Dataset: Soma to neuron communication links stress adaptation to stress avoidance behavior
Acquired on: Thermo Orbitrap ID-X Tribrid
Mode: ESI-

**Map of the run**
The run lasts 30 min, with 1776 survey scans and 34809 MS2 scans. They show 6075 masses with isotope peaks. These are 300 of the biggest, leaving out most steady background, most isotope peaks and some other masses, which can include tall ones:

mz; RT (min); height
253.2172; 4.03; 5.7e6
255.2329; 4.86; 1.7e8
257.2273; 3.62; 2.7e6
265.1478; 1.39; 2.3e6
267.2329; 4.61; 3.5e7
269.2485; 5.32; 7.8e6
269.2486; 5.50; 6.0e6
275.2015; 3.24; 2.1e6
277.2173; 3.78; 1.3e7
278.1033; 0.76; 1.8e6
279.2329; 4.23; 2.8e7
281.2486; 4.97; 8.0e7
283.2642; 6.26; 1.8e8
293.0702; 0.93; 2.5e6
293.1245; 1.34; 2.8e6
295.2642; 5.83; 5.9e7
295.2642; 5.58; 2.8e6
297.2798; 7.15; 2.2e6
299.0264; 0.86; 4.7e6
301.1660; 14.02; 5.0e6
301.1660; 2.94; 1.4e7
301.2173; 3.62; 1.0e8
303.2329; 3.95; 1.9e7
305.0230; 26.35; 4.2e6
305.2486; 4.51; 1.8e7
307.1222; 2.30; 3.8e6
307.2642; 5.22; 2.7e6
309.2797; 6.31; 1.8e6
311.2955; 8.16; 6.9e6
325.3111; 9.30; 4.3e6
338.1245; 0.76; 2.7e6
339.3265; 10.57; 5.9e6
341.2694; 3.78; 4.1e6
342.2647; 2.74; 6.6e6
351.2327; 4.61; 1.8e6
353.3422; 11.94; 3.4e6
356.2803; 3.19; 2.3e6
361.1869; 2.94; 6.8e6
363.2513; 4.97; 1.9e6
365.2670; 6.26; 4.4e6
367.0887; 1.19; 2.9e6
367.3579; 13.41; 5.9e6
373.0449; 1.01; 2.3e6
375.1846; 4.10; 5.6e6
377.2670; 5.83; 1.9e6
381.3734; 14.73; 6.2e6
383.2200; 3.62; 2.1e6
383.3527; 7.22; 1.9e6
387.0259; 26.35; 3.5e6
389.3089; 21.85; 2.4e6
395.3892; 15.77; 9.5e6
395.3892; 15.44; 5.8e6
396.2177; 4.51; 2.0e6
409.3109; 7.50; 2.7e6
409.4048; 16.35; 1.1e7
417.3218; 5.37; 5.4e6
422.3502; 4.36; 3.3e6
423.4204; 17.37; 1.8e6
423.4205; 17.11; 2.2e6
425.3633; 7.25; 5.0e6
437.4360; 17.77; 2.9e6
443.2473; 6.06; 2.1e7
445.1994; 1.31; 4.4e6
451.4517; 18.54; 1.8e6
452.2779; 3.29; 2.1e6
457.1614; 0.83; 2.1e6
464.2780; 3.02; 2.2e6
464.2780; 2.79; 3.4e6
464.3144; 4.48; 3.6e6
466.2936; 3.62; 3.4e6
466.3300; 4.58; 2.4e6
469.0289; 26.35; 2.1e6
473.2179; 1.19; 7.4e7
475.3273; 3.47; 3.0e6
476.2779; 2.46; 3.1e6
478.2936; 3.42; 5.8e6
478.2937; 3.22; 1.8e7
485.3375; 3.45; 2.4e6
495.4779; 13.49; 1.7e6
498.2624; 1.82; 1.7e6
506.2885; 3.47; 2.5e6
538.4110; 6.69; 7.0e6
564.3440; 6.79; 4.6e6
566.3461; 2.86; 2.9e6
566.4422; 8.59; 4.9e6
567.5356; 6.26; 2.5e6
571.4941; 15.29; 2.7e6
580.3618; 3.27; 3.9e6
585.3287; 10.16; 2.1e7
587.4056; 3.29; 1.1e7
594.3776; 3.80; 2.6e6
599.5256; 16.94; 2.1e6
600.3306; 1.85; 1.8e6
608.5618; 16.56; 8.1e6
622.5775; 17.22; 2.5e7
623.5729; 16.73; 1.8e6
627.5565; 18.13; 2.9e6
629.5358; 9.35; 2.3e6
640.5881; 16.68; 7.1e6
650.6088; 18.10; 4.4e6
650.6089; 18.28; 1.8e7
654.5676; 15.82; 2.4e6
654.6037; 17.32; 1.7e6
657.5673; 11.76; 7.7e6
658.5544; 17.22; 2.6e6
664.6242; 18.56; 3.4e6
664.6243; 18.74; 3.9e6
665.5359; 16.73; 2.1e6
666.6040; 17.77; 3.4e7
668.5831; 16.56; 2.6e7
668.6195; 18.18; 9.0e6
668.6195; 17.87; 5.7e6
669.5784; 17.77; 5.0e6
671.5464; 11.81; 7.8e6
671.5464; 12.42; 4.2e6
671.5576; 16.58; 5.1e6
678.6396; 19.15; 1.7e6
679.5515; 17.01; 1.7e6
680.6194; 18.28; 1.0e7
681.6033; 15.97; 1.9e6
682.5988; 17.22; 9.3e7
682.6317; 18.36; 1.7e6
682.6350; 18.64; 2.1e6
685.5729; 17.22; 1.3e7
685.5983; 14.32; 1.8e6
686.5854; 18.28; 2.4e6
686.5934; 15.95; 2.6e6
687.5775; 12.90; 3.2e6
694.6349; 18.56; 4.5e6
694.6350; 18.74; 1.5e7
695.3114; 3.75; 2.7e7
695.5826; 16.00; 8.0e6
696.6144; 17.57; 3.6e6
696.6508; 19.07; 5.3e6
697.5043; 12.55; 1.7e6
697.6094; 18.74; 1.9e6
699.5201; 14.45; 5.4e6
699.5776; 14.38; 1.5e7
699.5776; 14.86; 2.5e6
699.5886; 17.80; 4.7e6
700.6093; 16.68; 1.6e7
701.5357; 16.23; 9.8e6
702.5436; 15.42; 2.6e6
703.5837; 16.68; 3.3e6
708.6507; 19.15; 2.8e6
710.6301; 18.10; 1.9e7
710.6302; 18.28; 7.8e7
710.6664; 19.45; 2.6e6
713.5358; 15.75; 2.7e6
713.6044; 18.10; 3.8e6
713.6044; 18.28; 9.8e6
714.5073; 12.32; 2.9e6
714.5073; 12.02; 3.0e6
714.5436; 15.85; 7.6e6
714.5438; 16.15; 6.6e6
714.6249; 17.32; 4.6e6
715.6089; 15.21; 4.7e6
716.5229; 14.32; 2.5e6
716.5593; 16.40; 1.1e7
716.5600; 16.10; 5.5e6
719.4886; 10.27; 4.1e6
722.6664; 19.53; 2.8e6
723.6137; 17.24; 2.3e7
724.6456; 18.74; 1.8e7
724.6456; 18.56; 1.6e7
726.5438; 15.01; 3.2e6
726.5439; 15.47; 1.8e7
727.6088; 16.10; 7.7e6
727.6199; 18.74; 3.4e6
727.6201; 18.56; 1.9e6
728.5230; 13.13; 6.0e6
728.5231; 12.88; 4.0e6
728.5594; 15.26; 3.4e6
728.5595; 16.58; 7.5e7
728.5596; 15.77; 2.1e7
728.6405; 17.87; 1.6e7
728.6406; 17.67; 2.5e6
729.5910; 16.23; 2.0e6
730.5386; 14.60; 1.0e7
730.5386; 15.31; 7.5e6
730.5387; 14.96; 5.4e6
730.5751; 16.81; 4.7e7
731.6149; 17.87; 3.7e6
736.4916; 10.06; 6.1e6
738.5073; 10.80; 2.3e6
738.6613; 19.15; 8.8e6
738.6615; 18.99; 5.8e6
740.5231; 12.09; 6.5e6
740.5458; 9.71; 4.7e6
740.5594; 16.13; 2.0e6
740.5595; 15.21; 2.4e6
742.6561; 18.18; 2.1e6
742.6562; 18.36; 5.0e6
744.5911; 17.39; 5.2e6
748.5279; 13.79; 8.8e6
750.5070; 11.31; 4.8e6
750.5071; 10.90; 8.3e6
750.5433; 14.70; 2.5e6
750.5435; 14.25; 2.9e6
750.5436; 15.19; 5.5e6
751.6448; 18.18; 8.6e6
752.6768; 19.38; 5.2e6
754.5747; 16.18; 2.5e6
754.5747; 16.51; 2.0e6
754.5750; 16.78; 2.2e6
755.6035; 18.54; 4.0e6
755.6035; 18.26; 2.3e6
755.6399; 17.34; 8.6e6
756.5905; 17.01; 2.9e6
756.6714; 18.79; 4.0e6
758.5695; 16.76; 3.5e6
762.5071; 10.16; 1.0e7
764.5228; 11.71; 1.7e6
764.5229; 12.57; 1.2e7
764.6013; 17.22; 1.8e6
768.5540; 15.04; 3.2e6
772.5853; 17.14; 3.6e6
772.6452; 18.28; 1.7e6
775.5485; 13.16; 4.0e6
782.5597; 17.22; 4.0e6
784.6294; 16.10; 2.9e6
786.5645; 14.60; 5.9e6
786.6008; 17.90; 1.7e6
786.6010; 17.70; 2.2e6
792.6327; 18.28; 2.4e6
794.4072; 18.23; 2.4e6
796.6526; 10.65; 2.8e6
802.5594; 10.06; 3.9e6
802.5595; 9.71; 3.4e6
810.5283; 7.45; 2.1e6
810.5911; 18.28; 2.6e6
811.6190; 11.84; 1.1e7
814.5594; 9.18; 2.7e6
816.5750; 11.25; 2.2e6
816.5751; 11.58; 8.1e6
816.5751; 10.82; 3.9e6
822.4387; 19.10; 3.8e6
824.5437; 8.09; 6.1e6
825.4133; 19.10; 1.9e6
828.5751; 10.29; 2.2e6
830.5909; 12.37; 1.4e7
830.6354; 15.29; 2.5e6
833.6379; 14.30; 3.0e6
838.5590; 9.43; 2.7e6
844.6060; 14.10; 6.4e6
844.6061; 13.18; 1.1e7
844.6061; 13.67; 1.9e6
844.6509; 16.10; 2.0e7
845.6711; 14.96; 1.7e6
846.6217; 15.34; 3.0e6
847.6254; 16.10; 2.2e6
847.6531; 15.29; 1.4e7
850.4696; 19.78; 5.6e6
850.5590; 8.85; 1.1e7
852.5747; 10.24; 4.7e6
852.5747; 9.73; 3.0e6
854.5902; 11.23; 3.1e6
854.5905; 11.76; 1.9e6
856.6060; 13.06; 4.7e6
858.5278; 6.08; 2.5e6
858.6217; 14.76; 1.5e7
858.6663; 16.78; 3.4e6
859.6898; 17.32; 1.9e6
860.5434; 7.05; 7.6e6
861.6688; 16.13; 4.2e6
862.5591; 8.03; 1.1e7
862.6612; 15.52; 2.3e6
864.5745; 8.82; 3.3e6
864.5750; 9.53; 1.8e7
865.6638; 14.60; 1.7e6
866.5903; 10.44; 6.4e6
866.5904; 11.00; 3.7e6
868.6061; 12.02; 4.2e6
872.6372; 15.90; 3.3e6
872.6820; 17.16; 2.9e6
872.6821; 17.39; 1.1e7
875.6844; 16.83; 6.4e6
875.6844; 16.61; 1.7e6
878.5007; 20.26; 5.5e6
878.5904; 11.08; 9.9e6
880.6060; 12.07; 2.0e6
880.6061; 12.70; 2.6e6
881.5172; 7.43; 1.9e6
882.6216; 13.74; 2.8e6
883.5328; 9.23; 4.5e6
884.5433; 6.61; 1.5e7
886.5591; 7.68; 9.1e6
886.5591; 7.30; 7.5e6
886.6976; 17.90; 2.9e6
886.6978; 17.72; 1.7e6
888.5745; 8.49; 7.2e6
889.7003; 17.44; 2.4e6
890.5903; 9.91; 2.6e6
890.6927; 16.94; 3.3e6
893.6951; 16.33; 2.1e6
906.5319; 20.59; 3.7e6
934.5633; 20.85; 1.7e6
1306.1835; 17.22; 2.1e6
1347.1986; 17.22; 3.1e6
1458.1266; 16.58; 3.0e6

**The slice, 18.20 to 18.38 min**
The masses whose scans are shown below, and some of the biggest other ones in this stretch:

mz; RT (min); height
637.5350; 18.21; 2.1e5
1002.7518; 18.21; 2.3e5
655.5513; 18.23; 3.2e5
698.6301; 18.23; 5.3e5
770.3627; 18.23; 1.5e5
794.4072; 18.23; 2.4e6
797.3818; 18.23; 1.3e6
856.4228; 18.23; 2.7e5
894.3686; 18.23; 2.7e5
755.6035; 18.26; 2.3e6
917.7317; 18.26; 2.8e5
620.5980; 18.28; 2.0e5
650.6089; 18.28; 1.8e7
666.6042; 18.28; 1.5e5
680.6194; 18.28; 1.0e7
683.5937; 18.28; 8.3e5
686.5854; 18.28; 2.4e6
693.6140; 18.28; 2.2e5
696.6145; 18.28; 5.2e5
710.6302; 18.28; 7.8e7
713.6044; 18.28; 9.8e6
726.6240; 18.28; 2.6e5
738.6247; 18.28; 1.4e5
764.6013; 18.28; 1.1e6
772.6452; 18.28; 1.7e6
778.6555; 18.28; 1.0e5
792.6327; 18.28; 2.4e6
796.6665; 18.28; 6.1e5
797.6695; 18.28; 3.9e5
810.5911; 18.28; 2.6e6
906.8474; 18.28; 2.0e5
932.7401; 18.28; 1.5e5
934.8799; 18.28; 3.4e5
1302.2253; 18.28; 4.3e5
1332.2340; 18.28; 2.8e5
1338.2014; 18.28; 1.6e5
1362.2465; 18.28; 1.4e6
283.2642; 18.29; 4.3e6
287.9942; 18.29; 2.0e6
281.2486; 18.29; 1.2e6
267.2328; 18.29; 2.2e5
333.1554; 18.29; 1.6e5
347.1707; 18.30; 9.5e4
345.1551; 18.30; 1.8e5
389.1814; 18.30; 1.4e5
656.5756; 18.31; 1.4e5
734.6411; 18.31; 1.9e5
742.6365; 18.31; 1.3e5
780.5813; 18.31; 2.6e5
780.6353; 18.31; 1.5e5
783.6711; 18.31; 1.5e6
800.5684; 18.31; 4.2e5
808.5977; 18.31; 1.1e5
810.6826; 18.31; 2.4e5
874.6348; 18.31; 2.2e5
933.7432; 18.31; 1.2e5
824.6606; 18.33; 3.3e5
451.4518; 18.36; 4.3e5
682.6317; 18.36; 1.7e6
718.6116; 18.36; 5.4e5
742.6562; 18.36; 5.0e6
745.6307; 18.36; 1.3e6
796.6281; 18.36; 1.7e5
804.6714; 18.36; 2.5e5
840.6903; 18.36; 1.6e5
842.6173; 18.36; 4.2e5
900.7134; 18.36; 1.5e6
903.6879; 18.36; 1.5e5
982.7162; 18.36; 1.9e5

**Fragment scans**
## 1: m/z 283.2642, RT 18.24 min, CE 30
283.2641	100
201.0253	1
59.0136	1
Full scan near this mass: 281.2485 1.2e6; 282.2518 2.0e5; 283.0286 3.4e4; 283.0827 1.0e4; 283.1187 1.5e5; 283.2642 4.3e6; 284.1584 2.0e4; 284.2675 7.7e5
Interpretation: Ion formula C18H35O2-; adduct and structure open. Possibly formed in the source.

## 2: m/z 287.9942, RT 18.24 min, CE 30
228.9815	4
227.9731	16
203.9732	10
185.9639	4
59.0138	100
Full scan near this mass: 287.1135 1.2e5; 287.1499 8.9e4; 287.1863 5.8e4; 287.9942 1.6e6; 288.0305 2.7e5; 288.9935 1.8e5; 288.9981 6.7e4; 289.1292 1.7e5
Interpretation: Losses from the precursor: C2H4O2 to 227.9731. Formula candidates: C8H8N3O5P2-, score 0.62. Top candidate: [M-H]- of C8H9N3O5P2. Assuming C8H8N3O5P2-: assigned product ions: 227.9731 C6H4N3O3P2-, 203.9732 C4H4N3O3P2-, 59.0138 C2H3O2-. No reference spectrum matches.

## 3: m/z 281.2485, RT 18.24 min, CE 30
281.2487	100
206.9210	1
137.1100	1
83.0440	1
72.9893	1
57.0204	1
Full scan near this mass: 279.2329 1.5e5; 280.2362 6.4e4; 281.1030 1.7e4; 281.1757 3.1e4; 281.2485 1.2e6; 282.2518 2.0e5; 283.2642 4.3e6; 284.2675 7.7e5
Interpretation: Tentative composition C18H33O2-. This scan alone may not settle the call.

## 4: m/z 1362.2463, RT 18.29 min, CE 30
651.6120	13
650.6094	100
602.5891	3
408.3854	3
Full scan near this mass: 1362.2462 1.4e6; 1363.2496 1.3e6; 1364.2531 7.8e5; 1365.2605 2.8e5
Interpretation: Ion formula C84H165N2O10-; adduct and structure open. This ion alone may not settle the call. Some main peaks are unassigned, so the spectrum may be mixed.

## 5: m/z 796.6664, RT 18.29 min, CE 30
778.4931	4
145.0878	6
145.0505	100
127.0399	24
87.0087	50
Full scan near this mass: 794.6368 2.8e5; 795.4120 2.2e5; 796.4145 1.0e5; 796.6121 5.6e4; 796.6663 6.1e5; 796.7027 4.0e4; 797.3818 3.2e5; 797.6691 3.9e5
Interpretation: No formula scored well. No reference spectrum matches.

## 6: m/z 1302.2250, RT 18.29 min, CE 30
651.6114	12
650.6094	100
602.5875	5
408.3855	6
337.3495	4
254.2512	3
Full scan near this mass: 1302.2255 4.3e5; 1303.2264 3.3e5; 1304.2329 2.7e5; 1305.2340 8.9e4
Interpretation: Appears at about the same time as scan 4, and together they fit one molecule, C82H162N2O8, as [M+CH3COO]- there and [M-H]- here. That would make the ion C82H161N2O8-.

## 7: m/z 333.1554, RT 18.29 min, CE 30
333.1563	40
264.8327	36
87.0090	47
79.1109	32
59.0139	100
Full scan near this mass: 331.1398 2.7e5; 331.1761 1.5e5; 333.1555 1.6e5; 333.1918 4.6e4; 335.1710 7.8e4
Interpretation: Ion formula C15H25O8-; adduct and structure open. Confidence 0.90.
Fragment ions: 59.0139 = C2H3O2-; 87.0090 = C3H3O3-; 333.1563 = precursor

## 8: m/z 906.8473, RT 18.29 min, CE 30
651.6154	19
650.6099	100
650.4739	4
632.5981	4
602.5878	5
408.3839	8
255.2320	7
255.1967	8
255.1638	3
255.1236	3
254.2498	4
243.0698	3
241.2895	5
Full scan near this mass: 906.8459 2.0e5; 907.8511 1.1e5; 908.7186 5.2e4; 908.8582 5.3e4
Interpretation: Tentative composition C57H112NO6-. Confidence 0.63.
Fragment ions: 241.2895 = C17H37-; 254.2498 = C16H32NO-; 255.1967 = C15H27O3-; 255.2320 = C16H31O2-; 408.3839 = C26H50NO2-; 602.5878 = C40H76NO2-; 632.5981 = C41H78NO3-; 650.6099 = C41H80NO4-

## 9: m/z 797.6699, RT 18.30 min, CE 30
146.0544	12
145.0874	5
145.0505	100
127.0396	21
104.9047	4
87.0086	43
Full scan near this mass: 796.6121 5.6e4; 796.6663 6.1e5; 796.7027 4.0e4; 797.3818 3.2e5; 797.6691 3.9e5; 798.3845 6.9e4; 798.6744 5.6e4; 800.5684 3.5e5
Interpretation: No formula scored well. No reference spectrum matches.

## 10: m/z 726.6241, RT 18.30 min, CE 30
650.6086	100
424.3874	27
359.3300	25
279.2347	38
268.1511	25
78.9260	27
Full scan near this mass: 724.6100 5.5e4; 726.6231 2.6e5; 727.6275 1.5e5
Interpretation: Tentative composition C43H84NO7-. This scan alone may not settle the call.

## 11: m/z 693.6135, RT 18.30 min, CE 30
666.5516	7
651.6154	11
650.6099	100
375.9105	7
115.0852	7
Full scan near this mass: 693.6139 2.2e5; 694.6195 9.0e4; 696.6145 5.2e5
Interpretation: Likely inorganic or metal-containing ion. Confidence 0.65.

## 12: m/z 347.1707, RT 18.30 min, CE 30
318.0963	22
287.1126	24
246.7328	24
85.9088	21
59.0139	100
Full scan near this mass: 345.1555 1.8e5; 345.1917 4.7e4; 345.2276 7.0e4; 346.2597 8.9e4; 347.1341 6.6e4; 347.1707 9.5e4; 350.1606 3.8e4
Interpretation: Ion formula C16H27O8-; adduct and structure open. Confidence 0.93.
Fragment ions: 59.0139 = C2H3O2-

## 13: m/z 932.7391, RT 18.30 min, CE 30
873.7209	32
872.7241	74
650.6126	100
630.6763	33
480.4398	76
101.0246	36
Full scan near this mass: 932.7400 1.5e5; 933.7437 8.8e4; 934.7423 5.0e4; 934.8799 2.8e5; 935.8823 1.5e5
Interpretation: Tentative composition C52H102NO12-. This scan alone may not settle the call.

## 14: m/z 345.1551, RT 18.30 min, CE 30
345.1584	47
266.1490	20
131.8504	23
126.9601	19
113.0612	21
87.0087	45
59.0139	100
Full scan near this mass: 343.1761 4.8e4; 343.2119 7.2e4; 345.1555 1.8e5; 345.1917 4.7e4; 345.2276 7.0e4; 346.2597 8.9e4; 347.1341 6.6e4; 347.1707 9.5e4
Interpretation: Ion formula C16H25O8-; adduct and structure open. Confidence 0.97.
Fragment ions: 59.0139 = C2H3O2-; 87.0087 = C3H3O3-; 113.0612 = C6H9O2-; 345.1584 = precursor

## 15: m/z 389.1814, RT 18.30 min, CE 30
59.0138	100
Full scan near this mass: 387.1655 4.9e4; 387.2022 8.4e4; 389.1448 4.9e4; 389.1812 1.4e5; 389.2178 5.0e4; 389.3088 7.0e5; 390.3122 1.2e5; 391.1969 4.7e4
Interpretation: Ion formula C18H29O9-; adduct and structure open. Confidence 0.93.
Fragment ions: 59.0138 = C2H3O2-

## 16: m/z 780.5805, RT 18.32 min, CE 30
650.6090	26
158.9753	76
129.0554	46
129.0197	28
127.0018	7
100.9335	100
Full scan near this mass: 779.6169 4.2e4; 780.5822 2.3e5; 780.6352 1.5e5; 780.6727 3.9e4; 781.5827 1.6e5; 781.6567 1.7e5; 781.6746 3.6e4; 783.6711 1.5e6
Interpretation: No formula scored well. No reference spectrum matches.

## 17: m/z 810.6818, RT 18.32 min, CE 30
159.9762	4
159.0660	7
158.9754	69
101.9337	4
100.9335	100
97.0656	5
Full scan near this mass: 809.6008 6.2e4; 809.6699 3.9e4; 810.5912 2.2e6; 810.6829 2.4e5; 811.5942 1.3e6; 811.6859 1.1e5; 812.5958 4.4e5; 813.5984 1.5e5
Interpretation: No formula scored well. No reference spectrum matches. The spectrum may be mixed.

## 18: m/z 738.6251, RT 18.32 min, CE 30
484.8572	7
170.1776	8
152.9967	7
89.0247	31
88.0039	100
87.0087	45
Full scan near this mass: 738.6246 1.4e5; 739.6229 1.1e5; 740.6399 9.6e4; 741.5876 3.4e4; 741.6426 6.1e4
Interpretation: Formula candidates: C44H84NO7-, score 0.89. Top candidate: [M+CH3COO]- of C42H81NO5. Assuming C44H84NO7-: assigned ions: 89.0247 C3H5O3-, 88.0039 C2H2NO3-, 87.0087 C3H3O3-. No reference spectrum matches.

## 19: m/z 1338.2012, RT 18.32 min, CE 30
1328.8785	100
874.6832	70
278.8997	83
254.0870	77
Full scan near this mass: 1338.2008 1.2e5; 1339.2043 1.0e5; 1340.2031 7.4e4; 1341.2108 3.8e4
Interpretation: Appears at about the same time as scan 4, and the two masses fit one molecule, C82H162N2O8, as [M+CH3COO]- there and [M+Cl]- here. So this ion is probably C82H162ClN2O8-.

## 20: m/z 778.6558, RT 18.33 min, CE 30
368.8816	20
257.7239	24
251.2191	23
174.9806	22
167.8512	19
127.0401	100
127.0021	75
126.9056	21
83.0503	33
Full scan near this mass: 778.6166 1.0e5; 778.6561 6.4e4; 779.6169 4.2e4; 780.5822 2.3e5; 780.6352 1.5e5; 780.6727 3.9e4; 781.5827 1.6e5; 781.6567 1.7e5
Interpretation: No formula scored well. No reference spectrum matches. The spectrum may be mixed.

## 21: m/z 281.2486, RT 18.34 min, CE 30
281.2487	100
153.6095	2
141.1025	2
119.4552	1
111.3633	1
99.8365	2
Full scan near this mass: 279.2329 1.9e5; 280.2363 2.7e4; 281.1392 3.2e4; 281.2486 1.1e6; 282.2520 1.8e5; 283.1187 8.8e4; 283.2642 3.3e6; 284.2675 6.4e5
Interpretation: Tentative composition C18H33O2-. This scan alone may not settle the call.

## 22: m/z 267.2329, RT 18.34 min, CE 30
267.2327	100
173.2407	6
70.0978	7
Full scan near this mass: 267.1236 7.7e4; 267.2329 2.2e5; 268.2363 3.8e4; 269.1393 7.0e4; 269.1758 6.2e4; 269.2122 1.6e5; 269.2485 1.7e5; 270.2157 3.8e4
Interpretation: Ion formula C17H31O2-; adduct and structure open. Possibly formed in the source.

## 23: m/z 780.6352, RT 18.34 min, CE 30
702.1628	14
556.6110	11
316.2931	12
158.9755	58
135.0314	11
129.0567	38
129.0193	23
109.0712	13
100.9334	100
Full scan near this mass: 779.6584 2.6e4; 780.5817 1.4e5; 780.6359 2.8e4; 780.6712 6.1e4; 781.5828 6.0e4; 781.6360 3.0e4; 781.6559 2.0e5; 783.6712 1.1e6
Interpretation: No formula scored well. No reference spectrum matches. The spectrum may be mixed.

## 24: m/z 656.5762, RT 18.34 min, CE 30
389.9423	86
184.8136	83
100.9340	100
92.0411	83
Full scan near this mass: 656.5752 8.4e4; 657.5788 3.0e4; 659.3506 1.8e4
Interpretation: Likely inorganic or metal-containing ion. Confidence 0.65.

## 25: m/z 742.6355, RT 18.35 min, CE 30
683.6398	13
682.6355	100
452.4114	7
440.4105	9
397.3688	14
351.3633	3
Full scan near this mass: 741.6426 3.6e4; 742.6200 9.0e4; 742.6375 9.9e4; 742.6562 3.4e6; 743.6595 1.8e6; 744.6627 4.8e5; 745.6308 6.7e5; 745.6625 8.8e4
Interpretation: Formula candidates: C47H84NO5-, score 0.89. Assuming C47H84NO5-: peaks explained: 452.4114 C28H54NO3-, 440.4105 C27H54NO3-, 397.3688 C25H49O3-. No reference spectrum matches. The spectrum may be mixed.

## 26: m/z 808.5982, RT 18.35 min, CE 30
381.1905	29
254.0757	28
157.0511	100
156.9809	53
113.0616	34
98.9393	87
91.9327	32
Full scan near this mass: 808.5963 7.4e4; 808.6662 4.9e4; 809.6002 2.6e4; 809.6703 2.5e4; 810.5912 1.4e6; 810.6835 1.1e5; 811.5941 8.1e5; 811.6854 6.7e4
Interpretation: Tentative composition C44H88ClNO7P-. This ion alone may not settle the call.

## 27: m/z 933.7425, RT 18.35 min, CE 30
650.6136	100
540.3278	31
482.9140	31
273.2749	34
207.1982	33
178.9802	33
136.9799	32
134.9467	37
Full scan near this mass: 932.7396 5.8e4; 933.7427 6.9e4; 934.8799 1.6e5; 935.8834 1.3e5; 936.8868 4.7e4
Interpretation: Tentative composition C52H102NO12-. The selected precursor is its M+1 isotope peak.

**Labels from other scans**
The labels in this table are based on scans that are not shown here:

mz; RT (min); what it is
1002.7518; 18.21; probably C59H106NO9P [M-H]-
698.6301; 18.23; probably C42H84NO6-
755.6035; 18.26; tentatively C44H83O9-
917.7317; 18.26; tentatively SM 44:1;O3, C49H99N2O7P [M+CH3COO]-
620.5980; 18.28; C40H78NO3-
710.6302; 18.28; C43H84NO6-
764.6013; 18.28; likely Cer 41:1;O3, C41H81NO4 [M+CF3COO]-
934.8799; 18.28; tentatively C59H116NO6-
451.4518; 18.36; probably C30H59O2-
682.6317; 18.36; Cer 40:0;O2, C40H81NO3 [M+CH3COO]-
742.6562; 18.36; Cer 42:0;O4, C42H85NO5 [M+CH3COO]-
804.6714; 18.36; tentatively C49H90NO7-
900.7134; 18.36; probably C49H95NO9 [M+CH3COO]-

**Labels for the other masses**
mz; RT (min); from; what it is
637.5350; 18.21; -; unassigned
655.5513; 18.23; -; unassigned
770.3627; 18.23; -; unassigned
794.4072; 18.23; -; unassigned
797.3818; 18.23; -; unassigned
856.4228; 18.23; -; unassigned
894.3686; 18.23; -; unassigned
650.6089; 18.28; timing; probably [M-H]- of the molecule that gives 764.6013 (likely Cer 41:1;O3)
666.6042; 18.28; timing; probably [M+HCOO]- of the molecule that gives 620.5980 (C40H79NO3)
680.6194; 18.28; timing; probably [M-H]- of the molecule that gives 726.6240 (tentatively C42H83NO5)
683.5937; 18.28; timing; probably [M+NO3]- of the molecule that gives 620.5980 (C40H79NO3)
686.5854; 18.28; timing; probably [M+Cl]- of the molecule that gives 764.6013 (likely Cer 41:1;O3)
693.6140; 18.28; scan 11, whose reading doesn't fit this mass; unassigned
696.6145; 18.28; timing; probably [M+HCOO]- of the molecule that gives 764.6013 (likely Cer 41:1;O3)
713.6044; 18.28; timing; probably [M+NO3]- of the molecule that gives 764.6013 (likely Cer 41:1;O3)
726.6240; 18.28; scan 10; tentatively C43H84NO7-, which with 680.6194 fits [M+HCOO]- of C42H83NO5
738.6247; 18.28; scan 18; unassigned
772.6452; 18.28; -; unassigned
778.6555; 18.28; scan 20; unassigned
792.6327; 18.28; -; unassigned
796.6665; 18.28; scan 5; unassigned
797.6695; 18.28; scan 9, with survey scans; probably an isotope peak of 796.6665
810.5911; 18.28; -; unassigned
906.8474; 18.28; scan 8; tentatively C57H112NO6-
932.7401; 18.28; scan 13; tentatively C52H102NO12-
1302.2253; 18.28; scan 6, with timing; probably [2M-H]- of the molecule that gives 764.6013 (likely Cer 41:1;O3)
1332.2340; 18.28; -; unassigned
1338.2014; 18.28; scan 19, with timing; probably [M+Cl]- of the molecule that gives 1362.2465 (C82H162N2O8)
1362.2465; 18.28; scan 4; probably C84H165N2O10- (the spectrum may be mixed), which with 1338.2014 fits [M+CH3COO]- of C82H162N2O8
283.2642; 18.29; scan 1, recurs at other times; probably C18H35O2- (perhaps background, or a peak's tail)
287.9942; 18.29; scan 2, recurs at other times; unassigned (perhaps background, or a peak's tail)
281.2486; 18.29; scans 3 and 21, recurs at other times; tentatively C18H33O2- (perhaps background, or a peak's tail)
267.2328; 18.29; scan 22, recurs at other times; probably C17H31O2- (perhaps background, or a peak's tail)
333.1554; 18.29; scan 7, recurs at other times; C15H25O8- (perhaps background, or a peak's tail)
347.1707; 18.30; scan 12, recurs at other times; C16H27O8- (perhaps background, or a peak's tail)
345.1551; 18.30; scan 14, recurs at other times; C16H25O8- (perhaps background, or a peak's tail)
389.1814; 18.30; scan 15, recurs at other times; C18H29O9- (perhaps background, or a peak's tail)
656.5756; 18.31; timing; probably [M+Cl]- of the molecule that gives 620.5980 (C40H79NO3)
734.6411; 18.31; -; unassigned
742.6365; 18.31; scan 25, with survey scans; probably an isotope peak of 740.6404
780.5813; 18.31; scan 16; unassigned
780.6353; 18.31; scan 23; unassigned
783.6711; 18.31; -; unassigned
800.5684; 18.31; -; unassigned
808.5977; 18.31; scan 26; tentatively C44H88ClNO7P-
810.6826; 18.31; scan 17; unassigned
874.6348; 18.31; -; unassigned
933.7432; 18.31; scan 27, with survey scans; probably an isotope peak of 932.7401
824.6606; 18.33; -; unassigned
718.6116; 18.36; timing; probably [M+Cl]- of the molecule that gives 742.6562 (Cer 42:0;O4)
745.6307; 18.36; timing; probably [M+NO3]- of the molecule that gives 742.6562 (Cer 42:0;O4)
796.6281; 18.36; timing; probably [M+CF3COO]- of the molecule that gives 742.6562 (Cer 42:0;O4)
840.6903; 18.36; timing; probably [M-H]- of the molecule that gives 900.7134 (C49H95NO9)
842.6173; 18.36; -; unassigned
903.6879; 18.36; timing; probably [M+NO3]- of the molecule that gives 900.7134 (C49H95NO9)
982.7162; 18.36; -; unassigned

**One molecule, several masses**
- At 18.28 min, 6 masses probably come from one molecule, likely Cer 41:1;O3 (C41H81NO4): 764.6013 [M+CF3COO]-, 650.6089 [M-H]-, 696.6145 [M+HCOO]-, 686.5854 [M+Cl]-, 713.6044 [M+NO3]- and 1302.2253 [2M-H]-.
- At 18.28 min, 2 masses probably come from one molecule, C82H162N2O8: 1362.2465 [M+CH3COO]- and 1338.2014 [M+Cl]-.
- At 18.28 min, 2 masses probably come from one molecule, C42H83NO5: 726.6240 [M+HCOO]- and 680.6194 [M-H]-.
- At 18.28 min, 4 masses probably come from one molecule, C40H79NO3: 620.5980 [M-H]-, 666.6042 [M+HCOO]-, 656.5756 [M+Cl]- and 683.5937 [M+NO3]-.
- At 18.36 min, 4 masses probably come from one molecule, Cer 42:0;O4 (C42H85NO5): 742.6562 [M+CH3COO]-, 718.6116 [M+Cl]-, 745.6307 [M+NO3]- and 796.6281 [M+CF3COO]-.
- At 18.36 min, 3 masses probably come from one molecule, C49H95NO9: 900.7134 [M+CH3COO]-, 840.6903 [M-H]- and 903.6879 [M+NO3]-.